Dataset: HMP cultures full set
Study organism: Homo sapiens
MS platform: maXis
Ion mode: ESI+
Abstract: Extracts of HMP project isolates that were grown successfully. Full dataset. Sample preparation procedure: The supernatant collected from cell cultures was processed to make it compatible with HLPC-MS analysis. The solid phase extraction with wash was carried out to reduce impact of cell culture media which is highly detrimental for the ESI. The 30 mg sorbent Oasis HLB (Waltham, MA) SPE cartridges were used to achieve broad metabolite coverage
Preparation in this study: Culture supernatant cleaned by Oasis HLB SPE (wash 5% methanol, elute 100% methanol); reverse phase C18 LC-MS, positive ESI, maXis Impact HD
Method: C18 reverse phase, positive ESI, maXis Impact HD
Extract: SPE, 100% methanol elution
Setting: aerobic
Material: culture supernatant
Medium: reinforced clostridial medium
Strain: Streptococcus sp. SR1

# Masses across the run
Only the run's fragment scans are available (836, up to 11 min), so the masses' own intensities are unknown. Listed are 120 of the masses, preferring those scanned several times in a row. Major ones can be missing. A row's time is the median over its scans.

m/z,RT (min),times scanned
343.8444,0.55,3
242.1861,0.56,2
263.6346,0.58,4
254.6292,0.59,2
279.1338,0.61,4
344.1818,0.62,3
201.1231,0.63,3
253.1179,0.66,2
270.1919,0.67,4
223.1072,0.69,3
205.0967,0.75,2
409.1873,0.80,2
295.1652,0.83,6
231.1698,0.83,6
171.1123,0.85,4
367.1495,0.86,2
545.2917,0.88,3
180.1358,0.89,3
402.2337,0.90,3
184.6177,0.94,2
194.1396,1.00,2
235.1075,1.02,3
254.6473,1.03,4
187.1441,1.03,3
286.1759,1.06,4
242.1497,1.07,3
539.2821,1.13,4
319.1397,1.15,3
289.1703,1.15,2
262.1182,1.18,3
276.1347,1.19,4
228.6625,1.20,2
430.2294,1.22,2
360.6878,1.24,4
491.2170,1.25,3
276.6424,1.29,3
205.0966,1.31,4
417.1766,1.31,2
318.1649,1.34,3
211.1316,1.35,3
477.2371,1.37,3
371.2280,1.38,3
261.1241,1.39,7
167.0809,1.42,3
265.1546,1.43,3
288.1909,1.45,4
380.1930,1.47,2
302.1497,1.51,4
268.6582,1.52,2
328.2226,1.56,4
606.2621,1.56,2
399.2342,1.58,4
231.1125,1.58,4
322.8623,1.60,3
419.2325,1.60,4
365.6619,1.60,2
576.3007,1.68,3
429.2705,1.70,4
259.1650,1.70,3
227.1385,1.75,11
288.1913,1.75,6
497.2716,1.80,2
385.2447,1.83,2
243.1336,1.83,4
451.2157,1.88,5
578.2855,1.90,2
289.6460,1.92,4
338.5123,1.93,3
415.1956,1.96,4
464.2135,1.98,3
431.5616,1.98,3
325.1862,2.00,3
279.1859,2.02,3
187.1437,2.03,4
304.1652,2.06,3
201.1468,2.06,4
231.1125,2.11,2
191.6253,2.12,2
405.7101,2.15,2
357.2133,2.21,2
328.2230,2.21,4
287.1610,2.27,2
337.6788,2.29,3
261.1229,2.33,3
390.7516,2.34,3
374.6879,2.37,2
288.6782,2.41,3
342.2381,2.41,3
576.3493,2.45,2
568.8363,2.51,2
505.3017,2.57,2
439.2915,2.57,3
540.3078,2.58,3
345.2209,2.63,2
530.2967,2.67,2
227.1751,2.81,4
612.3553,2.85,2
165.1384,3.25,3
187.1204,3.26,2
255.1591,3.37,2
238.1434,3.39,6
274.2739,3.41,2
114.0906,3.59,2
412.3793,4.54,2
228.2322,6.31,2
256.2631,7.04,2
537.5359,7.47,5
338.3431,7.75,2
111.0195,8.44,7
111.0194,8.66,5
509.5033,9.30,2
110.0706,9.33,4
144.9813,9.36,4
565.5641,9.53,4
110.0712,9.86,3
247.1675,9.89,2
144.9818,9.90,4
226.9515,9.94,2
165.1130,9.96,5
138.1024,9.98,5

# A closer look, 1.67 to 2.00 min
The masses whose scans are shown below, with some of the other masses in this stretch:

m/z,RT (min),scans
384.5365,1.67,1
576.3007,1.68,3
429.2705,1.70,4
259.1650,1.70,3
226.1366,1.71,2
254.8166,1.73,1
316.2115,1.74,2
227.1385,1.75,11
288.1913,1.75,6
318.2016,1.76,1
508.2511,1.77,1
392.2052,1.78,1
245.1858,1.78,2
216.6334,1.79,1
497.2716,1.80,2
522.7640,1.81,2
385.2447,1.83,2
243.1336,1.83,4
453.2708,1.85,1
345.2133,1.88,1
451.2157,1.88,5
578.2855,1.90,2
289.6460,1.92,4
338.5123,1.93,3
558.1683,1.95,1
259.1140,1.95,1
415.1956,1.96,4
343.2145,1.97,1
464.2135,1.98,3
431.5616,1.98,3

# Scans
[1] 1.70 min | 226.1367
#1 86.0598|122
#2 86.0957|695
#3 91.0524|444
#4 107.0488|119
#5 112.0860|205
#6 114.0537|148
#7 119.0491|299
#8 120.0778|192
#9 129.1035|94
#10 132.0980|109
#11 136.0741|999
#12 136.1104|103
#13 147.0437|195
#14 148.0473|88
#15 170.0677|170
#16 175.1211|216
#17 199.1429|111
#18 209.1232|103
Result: By mass alone: 86.0957 C5H12N+. Commonly read as 86.0957 (leucine or isoleucine immonium), though other structures fit. No confident formula. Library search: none.

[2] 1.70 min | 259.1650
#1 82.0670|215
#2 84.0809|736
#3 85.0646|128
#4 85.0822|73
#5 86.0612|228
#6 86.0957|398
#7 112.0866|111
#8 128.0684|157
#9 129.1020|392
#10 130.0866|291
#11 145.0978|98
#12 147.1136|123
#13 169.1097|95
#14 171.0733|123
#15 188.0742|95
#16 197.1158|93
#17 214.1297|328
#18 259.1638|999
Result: C12H23N2O4+; most likely C12H22N2O4 as [M+H]+. No structure assigned. Likely class: Carboxylic acids and derivatives.
Possible structures for C12H22N2O4 [M+H]+ (probability):
- N6-Cyclopentyloxycarbon-yl-lysine (Cyc), NC(CCCCNC(=O)OC1CCCC1)C(=O)O 14%
- PlocLys, C=CCCCOC(=O)NCCCCC(N)C(=O)O 5%
- NCCCCC(NC(=O)C1CCOCC1)C(=O)O (in silico) 3%
- other 78%
Peak formulas, by exact mass:
- m/z 84.0809 C5H10N+ (loss of C7H13NO4)
- m/z 85.0646 C5H9O+ (loss of C7H14N2O3)
- m/z 86.0957 C5H12N+ (loss of C7H11NO4)
- m/z 130.0866 C6H12NO2+ (loss of C6H11NO2)
- m/z 197.1158 C11H17O3+ (loss of CH6N2O)
- m/z 259.1638 C12H23N2O4+ (precursor)

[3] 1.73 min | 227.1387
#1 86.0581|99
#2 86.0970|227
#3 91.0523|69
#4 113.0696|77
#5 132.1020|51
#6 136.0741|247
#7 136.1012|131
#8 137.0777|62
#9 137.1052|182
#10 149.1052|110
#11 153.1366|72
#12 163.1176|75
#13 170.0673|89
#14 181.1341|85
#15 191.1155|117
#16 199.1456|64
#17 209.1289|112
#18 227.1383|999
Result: Composition C11H19N2O3+; not identified further. This scan alone may not settle the call.

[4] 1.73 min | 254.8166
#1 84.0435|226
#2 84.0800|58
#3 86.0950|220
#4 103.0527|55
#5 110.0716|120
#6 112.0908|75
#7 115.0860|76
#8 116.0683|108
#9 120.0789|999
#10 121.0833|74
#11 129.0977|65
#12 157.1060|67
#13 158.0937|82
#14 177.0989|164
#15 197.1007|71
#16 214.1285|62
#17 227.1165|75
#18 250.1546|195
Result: No confident formula. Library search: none.

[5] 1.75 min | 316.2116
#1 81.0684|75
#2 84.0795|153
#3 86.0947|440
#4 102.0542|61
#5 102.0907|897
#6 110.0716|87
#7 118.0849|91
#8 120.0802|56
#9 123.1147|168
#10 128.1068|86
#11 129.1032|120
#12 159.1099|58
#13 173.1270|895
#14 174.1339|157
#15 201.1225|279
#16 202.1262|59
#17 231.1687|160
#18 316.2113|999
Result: Best ion formula, uncertain: C16H30NO5+.

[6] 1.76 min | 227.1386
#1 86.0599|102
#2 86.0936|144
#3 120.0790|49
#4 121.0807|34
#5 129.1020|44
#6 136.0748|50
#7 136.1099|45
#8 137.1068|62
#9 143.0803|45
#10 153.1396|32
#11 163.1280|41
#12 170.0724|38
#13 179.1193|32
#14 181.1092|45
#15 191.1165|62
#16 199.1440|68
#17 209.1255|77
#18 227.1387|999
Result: C11H19N2O3+; most likely C11H18N2O3 as [M+H]+. No structure assigned.

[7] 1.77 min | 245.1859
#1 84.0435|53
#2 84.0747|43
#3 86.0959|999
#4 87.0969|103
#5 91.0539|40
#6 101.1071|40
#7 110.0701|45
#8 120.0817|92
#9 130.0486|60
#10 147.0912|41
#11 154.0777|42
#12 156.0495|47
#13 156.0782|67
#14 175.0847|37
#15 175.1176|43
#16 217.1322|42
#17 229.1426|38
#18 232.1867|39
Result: C12H25N2O3+; most likely C12H24N2O3 as [M+H]+. No structure assigned. Likely class: Carboxylic acids and derivatives. This scan alone may not settle the call.
Possible structures for C12H24N2O3 [M+H]+ (probability):
- Leucylleucine, CC(C)CC(N)C(=O)NC(CC(C)C)C(=O)O 7%
- H-Leu-Ile-OH, CCC(C)C(NC(=O)C(N)CC(C)C)C(=O)O 6%
- other 87%
Peak formulas, by exact mass:
- m/z 84.0435 C4H6NO+ (loss of C8H19NO2)
- m/z 86.0959 C5H12N+ (loss of C7H13NO3)
- m/z 91.0539 C7H7+
- m/z 101.1071 C5H13N2+ (loss of C7H12O3)
- m/z 130.0486 C5H8NO3+ (loss of C7H17N)
- m/z 147.0912 C9H11N2+

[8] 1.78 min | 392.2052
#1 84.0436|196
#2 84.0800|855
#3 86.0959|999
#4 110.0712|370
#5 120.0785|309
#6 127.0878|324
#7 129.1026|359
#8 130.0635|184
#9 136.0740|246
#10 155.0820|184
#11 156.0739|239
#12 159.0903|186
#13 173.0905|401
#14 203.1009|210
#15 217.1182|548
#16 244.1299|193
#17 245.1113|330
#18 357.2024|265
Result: By mass alone: 159.0903 C10H11N2+, 86.0959 C5H12N+, 84.0800 C5H10N+, 84.0436 C4H6NO+. Commonly read as 159.0903 (tryptophan immonium), 86.0959 (leucine or isoleucine immonium), 84.0800 (lysine or pipecolate immonium), though other structures fit. No confident formula. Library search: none.

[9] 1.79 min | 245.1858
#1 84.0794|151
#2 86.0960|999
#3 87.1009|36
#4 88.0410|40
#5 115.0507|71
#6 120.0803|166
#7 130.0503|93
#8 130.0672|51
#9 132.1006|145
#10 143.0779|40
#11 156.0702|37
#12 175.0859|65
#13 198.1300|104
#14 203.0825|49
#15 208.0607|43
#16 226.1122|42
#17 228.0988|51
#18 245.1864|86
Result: C12H25N2O3+; most likely C12H24N2O3 as [M+H]+. No structure assigned. Likely class: Carboxylic acids and derivatives. This scan alone may not settle the call.
Peak formulas, by exact mass:
- m/z 84.0794 C5H10N+ (loss of C7H15NO3)
- m/z 86.0960 C5H12N+ (loss of C7H13NO3)
- m/z 115.0507 C4H7N2O2+ (loss of C8H18O)
- m/z 130.0503 C5H8NO3+ (loss of C7H17N)
- m/z 132.1006 C6H14NO2+ (loss of C6H11NO)
- m/z 245.1864 C12H25N2O3+ (precursor)

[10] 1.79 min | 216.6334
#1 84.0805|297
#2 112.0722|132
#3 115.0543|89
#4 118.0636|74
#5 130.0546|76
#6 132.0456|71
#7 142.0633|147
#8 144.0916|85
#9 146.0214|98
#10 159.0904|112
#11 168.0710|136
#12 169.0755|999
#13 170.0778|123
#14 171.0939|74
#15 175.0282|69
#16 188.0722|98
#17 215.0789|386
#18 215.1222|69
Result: No confident formula. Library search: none.

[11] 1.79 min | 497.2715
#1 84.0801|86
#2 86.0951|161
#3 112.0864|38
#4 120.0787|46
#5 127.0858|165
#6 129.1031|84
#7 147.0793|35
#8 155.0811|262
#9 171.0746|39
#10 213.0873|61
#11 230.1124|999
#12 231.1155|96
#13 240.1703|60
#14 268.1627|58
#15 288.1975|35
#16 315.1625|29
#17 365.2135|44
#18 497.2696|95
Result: Tentatively CCC(C)C(NC(=O)C1CCCN1C(=O)CN)C(=O)N1CCCC1C(=O)NC(CC(N)=O)C(=O)O or a related isomer (C22H36N6O7, [M+H]+). Likely class: Polypeptides.
Peak formulas, by exact mass:
- m/z 84.0801 C5H10N+
- m/z 86.0951 C5H12N+
- m/z 127.0858 C6H11N2O+
- m/z 155.0811 C7H11N2O2+
- m/z 230.1124 C9H16N3O4+
- m/z 240.1703 C12H22N3O2+
- m/z 497.2696 C22H37N6O7+ (precursor)

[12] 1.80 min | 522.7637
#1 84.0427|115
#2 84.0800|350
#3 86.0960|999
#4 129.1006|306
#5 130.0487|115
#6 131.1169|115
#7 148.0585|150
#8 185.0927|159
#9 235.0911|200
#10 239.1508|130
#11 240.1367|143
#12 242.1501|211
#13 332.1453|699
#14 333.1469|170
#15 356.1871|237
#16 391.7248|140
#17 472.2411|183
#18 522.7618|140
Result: By mass alone: 130.0487 C5H8NO3+, 86.0960 C5H12N+, 84.0800 C5H10N+. Commonly read as 86.0960 (leucine or isoleucine immonium), 84.0800 (lysine or pipecolate immonium), though other structures fit. No confident formula. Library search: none.

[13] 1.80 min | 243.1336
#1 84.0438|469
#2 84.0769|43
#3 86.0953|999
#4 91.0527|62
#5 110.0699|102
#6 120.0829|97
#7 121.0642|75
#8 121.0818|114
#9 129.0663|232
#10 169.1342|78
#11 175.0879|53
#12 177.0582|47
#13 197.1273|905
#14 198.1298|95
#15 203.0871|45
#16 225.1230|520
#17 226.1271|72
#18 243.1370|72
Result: C11H19N2O4+; most likely C11H18N2O4 as [M+H]+. No structure assigned. Likely class: Carboxylic acids and derivatives.
Possible structures for C11H18N2O4 [M+H]+ (probability):
- 3-(5-butan-2-yl-3,6-dioxopiperazin-2-yl)propanoic acid, CCC(C)C1NC(=O)C(CCC(=O)O)NC1=O 7%
- PyroglutamylIsoleucine, CCC(C)C(NC(=O)C1CCC(=O)N1)C(=O)O 6%
- Pyroglutamylleucine, CC(C)CC(NC(=O)C1CCC(=O)N1)C(=O)O 5%
- other 82%
Peak formulas, by exact mass:
- m/z 84.0438 C4H6NO+ (loss of C7H13NO3)
- m/z 86.0953 C5H12N+ (loss of C6H7NO4)
- m/z 91.0527 C7H7+ (loss of C4H12N2O4)
- m/z 121.0642 C8H9O+ (loss of C3H10N2O3)
- m/z 129.0663 C5H9N2O2+ (loss of C6H10O2)
- m/z 197.1273 C10H17N2O2+ (loss of CH2O2)
- m/z 225.1230 C11H17N2O3+ (loss of H2O)

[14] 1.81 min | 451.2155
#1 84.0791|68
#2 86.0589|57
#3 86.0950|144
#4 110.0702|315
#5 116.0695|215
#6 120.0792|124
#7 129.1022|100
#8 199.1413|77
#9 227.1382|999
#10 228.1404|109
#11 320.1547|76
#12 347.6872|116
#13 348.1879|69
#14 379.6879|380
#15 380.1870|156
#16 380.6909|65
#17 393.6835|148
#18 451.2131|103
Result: By mass alone: 116.0695 C5H10NO2+, 86.0950 C5H12N+, 86.0589 C4H8NO+, 84.0791 C5H10N+. No confident formula. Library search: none.

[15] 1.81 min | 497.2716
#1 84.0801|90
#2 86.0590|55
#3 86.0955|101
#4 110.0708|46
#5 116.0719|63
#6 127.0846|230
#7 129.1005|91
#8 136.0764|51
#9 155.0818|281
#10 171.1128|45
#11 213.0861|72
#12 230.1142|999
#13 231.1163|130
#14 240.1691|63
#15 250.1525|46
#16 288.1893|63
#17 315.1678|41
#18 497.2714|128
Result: Tentatively CCC(C)C(NC(=O)C1CCCN1C(=O)CN)C(=O)N1CCCC1C(=O)NC(CC(N)=O)C(=O)O or a related isomer (C22H36N6O7, [M+H]+). Likely class: Polypeptides.
Peak formulas, by exact mass:
- m/z 84.0801 C5H10N+
- m/z 86.0590 C4H8NO+
- m/z 86.0955 C5H12N+
- m/z 110.0708 C5H8N3+
- m/z 155.0818 C7H11N2O2+
- m/z 171.1128 C8H15N2O2+
- m/z 240.1691 C12H22N3O2+
- m/z 250.1525 C13H20N3O2+
- m/z 288.1893 C13H26N3O4+
- m/z 315.1678 C18H23N2O3+ (loss of C4H14N4O4)
- m/z 497.2714 C22H37N6O7+ (precursor)

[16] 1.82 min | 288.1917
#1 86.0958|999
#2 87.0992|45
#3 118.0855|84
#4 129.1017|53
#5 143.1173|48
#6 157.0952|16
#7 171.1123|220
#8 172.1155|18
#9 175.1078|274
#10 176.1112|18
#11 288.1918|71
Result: Tentatively Ile-Gly-Val, CCC(C)C(N)C(=O)NCC(=O)NC(C(=O)O)C(C)C or a related isomer (C13H25N3O4, [M+H]+). Likely class: Polypeptides.
Peak formulas, by exact mass:
- m/z 86.0958 C5H12N+
- m/z 118.0855 C5H12NO2+ (loss of C8H14N2O2)
- m/z 143.1173 C7H15N2O+ (loss of C6H11NO3)
- m/z 171.1123 C8H15N2O2+ (loss of C5H11NO2)
- m/z 175.1078 C7H15N2O3+ (loss of C6H11NO)
- m/z 288.1918 C13H26N3O4+ (precursor)

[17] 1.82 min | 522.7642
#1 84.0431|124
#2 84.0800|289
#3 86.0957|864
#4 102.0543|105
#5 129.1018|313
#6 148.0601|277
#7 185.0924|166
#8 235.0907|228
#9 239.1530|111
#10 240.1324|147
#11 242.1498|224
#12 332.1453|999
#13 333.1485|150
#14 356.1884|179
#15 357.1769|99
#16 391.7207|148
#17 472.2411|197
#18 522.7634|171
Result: By mass alone: 102.0543 C4H8NO2+, 86.0957 C5H12N+, 84.0800 C5H10N+. Commonly read as 86.0957 (leucine or isoleucine immonium), 84.0800 (lysine or pipecolate immonium), though other structures fit. No confident formula. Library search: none.

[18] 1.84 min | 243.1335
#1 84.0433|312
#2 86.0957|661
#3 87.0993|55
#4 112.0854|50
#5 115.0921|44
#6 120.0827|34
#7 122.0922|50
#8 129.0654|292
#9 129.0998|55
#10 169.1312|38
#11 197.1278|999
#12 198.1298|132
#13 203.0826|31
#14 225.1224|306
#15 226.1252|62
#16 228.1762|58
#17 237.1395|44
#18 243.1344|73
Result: C11H19N2O4+; most likely C11H18N2O4 as [M+H]+. No structure assigned. Likely class: Carboxylic acids and derivatives.
Possible structures for C11H18N2O4 [M+H]+ (probability):
- 3-(5-butan-2-yl-3,6-dioxopiperazin-2-yl)propanoic acid, CCC(C)C1NC(=O)C(CCC(=O)O)NC1=O 7%
- PyroglutamylIsoleucine, CCC(C)C(NC(=O)C1CCC(=O)N1)C(=O)O 6%
- Pyroglutamylleucine, CC(C)CC(NC(=O)C1CCC(=O)N1)C(=O)O 5%
- other 82%
Peak formulas, by exact mass:
- m/z 84.0433 C4H6NO+ (loss of C7H13NO3)
- m/z 86.0957 C5H12N+ (loss of C6H7NO4)
- m/z 129.0654 C5H9N2O2+ (loss of C6H10O2)
- m/z 197.1278 C10H17N2O2+ (loss of CH2O2)
- m/z 225.1224 C11H17N2O3+ (loss of H2O)
- m/z 243.1344 C11H19N2O4+ (precursor)

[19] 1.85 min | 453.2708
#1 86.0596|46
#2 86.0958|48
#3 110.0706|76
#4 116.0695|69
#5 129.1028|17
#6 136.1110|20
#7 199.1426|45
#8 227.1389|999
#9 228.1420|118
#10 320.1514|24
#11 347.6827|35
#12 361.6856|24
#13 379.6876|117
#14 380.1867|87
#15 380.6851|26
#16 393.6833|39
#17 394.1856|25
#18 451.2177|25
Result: Tentatively cyclo(L-Leu-L-4-Hyp), CC(C)CC1NC(=O)C2CC(O)CN2C1=O or a related isomer (C11H18N2O3, [2M+H]+). Likely class: Carboxylic acids and derivatives. This ion alone may not settle the call.
Peak formulas, by exact mass:
- m/z 86.0596 C4H8NO+
- m/z 86.0958 C5H12N+
- m/z 110.0706 C5H8N3+
- m/z 116.0695 C5H10NO2+
- m/z 199.1426 C10H19N2O2+
- m/z 227.1389 C11H19N2O3+

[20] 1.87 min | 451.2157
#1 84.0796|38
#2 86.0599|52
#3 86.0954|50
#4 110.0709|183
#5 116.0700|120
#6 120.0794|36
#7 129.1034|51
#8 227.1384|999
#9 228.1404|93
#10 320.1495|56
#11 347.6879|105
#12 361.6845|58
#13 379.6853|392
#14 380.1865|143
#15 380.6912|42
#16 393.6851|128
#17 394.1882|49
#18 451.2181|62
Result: By mass alone: 116.0700 C5H10NO2+, 86.0954 C5H12N+, 86.0599 C4H8NO+. No confident formula. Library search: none.

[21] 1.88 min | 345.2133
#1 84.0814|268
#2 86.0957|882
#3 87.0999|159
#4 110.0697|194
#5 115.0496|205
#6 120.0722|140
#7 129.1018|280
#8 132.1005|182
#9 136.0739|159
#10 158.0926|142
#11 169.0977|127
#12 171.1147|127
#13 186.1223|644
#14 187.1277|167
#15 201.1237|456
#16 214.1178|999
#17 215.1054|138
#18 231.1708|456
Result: Best ion formula, uncertain: C15H29N4O5+.
Possible structures for C15H28N4O5 [M+H]+ (probability):
- Asn-Val-Ile, CCC(C)C(NC(=O)C(NC(=O)C(N)CC(N)=O)C(C)C)C(=O)O 7%
- Asn-Val-Leu, CC(C)CC(NC(=O)C(NC(=O)C(N)CC(N)=O)C(C)C)C(=O)O 6%
- CC(C)CC(NC(=O)C(NC(=O)CNC(=O)CN)C(C)C)C(=O)O (in silico) 3%
- CCC(C)C(NC(=O)C(NC(=O)CNC(=O)CN)C(C)C)C(=O)O (in silico) 3%
- other 81%
Peak formulas, by exact mass:
- m/z 84.0814 C5H10N+
- m/z 86.0957 C5H12N+
- m/z 110.0697 C5H8N3+
- m/z 115.0496 C4H7N2O2+
- m/z 132.1005 C6H14NO2+
- m/z 171.1147 C13H15+
- m/z 186.1223 C8H16N3O2+ (loss of C7H13NO3)
- m/z 201.1237 C9H17N2O3+ (loss of C6H12N2O2)
- m/z 214.1178 C9H16N3O3+ (loss of C6H13NO2)
- m/z 231.1708 C11H23N2O3+ (loss of C4H6N2O2)

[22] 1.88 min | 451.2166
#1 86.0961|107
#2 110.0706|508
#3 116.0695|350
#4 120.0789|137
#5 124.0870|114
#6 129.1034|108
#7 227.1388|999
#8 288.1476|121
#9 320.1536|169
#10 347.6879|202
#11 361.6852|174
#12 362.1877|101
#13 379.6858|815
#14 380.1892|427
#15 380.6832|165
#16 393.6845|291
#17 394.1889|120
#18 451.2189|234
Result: By mass alone: 116.0695 C5H10NO2+, 86.0961 C5H12N+. No confident formula. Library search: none.

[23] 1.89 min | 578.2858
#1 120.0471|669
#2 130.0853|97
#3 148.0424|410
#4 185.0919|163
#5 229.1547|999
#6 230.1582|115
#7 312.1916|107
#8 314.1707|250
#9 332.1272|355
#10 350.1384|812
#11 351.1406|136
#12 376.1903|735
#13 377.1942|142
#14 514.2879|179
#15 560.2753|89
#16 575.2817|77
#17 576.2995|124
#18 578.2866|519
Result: C24H44N5O9S+; most likely C24H43N5O9S as [M+H]+. No structure assigned.
Possible structures for C24H43N5O9S [M+H]+ (probability):
- CC(C)CC(NC(=O)C1CCCN1C(=O)C(CCS(C)=O)NC(=O)C(NC(=O)C(N)C(C)O)C(C)O)C(=O)O (in silico) 7%
- CCC(C)C(NC(=O)C1CCCN1C(=O)C(CCS(C)=O)NC(=O)C(NC(=O)C(N)C(C)O)C(C)O)C(=O)O (in silico) 3%
- other 90%
Peak formulas, by exact mass:
- m/z 120.0471 C4H10NOS+
- m/z 130.0853 C6H12NO2+
- m/z 148.0424 C5H10NO2S+
- m/z 185.0919 C8H13N2O3+
- m/z 229.1547 C11H21N2O3+
- m/z 350.1384 C13H24N3O6S+
- m/z 560.2753 C24H42N5O8S+ (loss of H2O)
- m/z 578.2866 C24H44N5O9S+ (precursor)

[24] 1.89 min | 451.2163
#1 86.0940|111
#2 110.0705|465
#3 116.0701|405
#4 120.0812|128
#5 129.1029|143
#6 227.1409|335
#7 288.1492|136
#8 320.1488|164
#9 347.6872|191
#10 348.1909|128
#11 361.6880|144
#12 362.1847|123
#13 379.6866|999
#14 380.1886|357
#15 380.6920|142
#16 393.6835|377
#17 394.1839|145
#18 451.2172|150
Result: By mass alone: 116.0701 C5H10NO2+. No confident formula. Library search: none.

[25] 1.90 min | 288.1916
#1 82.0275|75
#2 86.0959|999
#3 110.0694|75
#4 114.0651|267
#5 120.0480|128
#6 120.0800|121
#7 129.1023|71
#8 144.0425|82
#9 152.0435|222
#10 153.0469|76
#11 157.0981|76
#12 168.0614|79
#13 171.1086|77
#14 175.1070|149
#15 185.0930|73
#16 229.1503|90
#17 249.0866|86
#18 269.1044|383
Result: Best ion formula, uncertain: C13H26N3O4+. Likely class: Carboxylic acids and derivatives.
Possible structures for C13H25N3O4 [M+H]+ (probability):
- Leu-Gly-Val, CC(C)CC(N)C(=O)NCC(=O)NC(C(=O)O)C(C)C 10%
- Ile-Gly-Val, CCC(C)C(N)C(=O)NCC(=O)NC(C(=O)O)C(C)C 9%
- other 81%
Peak formulas, by exact mass:
- m/z 82.0275 C4H4NO+
- m/z 86.0959 C5H12N+
- m/z 114.0651 C4H8N3O+ (loss of C9H18O3)
- m/z 144.0425 C9H6NO+
- m/z 152.0435 C6H6N3O2+
- m/z 175.1070 C7H15N2O3+ (loss of C6H11NO)

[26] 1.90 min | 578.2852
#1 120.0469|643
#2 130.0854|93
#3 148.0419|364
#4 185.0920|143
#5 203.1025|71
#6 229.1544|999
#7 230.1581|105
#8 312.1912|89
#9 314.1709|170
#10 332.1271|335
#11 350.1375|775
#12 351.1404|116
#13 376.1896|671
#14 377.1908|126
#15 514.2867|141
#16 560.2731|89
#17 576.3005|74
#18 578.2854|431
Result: C24H44N5O9S+; most likely C24H43N5O9S as [M+H]+. No structure assigned.
Peak formulas, by exact mass:
- m/z 120.0469 C4H10NOS+
- m/z 130.0854 C6H12NO2+
- m/z 148.0419 C5H10NO2S+
- m/z 185.0920 C8H13N2O3+
- m/z 203.1025 C8H15N2O4+
- m/z 229.1544 C11H21N2O3+
- m/z 350.1375 C13H24N3O6S+
- m/z 560.2731 C24H42N5O8S+ (loss of H2O)
- m/z 578.2854 C24H44N5O9S+ (precursor)

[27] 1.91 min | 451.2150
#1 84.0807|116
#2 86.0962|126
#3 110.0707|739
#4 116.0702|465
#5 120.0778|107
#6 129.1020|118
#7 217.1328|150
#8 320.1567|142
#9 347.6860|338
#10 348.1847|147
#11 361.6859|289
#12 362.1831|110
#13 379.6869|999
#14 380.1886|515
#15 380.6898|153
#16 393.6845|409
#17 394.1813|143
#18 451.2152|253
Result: By mass alone: 116.0702 C5H10NO2+, 86.0962 C5H12N+, 84.0807 C5H10N+. No confident formula. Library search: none.

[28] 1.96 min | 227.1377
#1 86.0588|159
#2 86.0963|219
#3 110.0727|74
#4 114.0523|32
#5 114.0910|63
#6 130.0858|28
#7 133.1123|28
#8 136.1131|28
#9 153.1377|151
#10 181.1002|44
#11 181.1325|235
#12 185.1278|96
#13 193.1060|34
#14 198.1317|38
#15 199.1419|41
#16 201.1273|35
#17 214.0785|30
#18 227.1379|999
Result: Best ion formula, uncertain: C11H19N2O3+. Likely class: Carboxylic acids and derivatives.
Possible structures for C11H18N2O3 [M+H]+ (probability):
- cyclo(2-Hydroxy-Pro-Leu), CC(C)CC1NC(=O)C2(O)CCCN2C1=O 4%
- cyclo(L-Leu-L-4-Hyp), CC(C)CC1NC(=O)C2CC(O)CN2C1=O 4%
- Staphyloamide A, CCC(C)C1NC(=O)C2(O)CCCN2C1=O 3%
- other 89%
Peak formulas, by exact mass:
- m/z 86.0588 C4H8NO+ (loss of C7H11NO2)
- m/z 86.0963 C5H12N+ (loss of C6H7NO3)
- m/z 114.0910 C6H12NO+ (loss of C5H7NO2)
- m/z 130.0858 C6H12NO2+ (loss of C5H7NO)
- m/z 153.1377 C9H17N2+ (loss of C2H2O3)
- m/z 181.1325 C10H17N2O+ (loss of CH2O2)
- m/z 185.1278 C9H17N2O2+ (loss of C2H2O)
- m/z 199.1419 C10H19N2O2+ (loss of CO)
- m/z 227.1379 C11H19N2O3+ (precursor)

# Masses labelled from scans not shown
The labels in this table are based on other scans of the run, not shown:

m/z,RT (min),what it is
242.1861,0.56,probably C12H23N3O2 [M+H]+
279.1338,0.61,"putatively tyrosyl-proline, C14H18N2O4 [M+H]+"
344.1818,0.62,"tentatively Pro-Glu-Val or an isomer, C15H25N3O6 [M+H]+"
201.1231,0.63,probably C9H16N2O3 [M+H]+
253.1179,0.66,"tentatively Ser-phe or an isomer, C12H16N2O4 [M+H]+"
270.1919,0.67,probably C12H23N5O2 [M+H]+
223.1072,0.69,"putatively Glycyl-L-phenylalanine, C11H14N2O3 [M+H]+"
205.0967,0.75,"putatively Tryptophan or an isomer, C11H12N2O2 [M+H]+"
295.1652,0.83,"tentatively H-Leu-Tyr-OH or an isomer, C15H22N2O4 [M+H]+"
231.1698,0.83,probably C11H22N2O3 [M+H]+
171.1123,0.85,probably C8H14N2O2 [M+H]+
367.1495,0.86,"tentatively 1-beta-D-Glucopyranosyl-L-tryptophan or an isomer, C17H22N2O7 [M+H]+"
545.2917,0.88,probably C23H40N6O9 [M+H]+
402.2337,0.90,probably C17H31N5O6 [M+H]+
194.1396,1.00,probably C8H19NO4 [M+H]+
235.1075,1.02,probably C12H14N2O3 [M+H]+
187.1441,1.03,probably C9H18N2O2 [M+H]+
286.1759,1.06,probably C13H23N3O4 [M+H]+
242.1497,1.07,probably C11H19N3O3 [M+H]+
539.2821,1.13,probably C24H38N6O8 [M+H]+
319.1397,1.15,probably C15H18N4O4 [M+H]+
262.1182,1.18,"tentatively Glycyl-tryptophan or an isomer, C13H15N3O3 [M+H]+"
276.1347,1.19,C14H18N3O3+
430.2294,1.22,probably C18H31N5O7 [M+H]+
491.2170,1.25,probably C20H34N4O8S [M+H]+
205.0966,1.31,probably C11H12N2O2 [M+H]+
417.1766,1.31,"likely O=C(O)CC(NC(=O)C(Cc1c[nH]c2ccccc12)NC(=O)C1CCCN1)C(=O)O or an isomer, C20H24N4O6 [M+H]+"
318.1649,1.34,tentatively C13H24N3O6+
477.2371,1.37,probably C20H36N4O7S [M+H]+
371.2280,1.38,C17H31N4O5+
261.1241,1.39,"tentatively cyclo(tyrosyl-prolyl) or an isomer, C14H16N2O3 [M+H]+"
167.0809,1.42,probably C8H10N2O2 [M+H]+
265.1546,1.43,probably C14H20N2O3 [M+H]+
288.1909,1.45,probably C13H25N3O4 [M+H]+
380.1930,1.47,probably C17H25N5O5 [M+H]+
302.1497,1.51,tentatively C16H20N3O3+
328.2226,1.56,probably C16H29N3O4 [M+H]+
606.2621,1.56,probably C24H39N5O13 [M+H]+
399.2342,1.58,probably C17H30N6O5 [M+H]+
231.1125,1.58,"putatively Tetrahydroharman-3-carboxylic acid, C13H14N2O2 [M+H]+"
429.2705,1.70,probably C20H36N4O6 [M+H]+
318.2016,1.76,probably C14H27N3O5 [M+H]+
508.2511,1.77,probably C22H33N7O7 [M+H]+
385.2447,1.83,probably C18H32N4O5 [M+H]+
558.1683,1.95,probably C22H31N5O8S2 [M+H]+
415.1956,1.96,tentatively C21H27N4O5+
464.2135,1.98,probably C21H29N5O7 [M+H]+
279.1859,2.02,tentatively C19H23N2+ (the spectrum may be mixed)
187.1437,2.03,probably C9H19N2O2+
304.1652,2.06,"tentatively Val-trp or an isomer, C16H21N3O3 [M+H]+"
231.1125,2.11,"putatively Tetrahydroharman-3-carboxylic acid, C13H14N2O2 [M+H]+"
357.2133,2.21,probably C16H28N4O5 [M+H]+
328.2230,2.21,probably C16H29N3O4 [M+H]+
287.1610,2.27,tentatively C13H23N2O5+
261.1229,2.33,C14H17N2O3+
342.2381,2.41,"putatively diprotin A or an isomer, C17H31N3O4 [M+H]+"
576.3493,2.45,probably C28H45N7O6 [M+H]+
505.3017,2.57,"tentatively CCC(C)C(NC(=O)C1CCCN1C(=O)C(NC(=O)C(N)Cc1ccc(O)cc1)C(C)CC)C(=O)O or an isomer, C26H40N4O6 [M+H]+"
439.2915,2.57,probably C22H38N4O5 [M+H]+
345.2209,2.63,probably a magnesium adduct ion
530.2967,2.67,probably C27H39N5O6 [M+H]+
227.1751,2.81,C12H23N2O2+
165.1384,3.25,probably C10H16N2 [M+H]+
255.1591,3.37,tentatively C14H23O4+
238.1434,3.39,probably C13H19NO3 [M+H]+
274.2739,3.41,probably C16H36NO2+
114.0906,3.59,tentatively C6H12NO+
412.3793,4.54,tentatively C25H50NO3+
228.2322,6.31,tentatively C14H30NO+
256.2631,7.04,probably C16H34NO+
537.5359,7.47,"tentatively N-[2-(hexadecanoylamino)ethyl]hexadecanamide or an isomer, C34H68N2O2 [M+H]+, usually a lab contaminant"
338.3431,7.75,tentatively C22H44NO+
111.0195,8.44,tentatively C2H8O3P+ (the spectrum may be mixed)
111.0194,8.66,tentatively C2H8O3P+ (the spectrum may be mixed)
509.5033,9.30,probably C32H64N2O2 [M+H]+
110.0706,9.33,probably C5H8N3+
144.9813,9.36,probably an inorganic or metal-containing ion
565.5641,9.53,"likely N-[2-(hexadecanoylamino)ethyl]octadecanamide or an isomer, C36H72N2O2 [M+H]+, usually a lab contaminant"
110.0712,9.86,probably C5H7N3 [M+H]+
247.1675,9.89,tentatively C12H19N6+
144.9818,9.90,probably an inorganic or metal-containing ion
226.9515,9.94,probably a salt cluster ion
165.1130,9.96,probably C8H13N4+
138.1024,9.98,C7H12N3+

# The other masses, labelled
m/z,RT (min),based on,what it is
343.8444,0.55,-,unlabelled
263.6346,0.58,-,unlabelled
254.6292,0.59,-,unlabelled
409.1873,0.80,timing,probably [2M+H]+ of the molecule that gives 205.0967 (putatively Tryptophan or an isomer)
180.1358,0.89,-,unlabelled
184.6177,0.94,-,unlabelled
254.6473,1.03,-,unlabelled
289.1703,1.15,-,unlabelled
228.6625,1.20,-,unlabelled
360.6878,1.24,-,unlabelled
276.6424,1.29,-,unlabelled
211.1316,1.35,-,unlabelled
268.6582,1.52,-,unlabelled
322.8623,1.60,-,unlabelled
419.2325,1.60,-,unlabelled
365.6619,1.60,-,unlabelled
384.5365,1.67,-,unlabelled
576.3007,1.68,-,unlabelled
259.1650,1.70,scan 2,probably C12H22N2O4 [M+H]+
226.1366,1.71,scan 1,unlabelled
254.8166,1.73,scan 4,unlabelled
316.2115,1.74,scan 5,tentatively C16H30NO5+
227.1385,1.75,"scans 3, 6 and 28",probably C11H18N2O3 [M+H]+
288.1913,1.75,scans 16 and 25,"tentatively Ile-Gly-Val or an isomer, C13H25N3O4 [M+H]+"
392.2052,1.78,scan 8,unlabelled
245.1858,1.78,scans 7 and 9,probably C12H24N2O3 [M+H]+
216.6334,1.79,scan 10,unlabelled
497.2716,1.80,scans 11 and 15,"tentatively CCC(C)C(NC(=O)C1CCCN1C(=O)CN)C(=O)N1CCCC1C(=O)NC(CC(N)=O)C(=O)O or an isomer, C22H36N6O7 [M+H]+"
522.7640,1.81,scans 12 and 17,unlabelled
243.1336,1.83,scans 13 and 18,probably C11H18N2O4 [M+H]+
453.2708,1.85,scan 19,"tentatively cyclo(L-Leu-L-4-Hyp) or an isomer, C11H18N2O3 [2M+H]+"
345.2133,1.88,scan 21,tentatively C15H29N4O5+
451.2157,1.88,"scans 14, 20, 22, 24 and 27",unlabelled
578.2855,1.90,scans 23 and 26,probably C24H43N5O9S [M+H]+
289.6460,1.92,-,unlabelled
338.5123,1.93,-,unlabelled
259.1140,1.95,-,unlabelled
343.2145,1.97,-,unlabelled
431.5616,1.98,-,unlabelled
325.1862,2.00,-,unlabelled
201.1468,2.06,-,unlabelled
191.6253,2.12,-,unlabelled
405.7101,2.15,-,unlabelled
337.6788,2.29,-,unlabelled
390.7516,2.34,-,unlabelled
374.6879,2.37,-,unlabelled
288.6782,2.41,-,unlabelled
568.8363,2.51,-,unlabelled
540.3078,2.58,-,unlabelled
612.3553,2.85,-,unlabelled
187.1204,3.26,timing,probably [M+Na]+ of the molecule that gives 165.1384 (C10H16N2)

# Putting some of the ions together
- At 0.75 min, 2 masses probably come from one molecule, putatively Tryptophan or an isomer (C11H12N2O2): 205.0967 [M+H]+ and 409.1873 [2M+H]+.
- At 3.25 min, 2 masses probably come from one molecule, C10H16N2: 165.1384 [M+H]+ and 187.1204 [M+Na]+.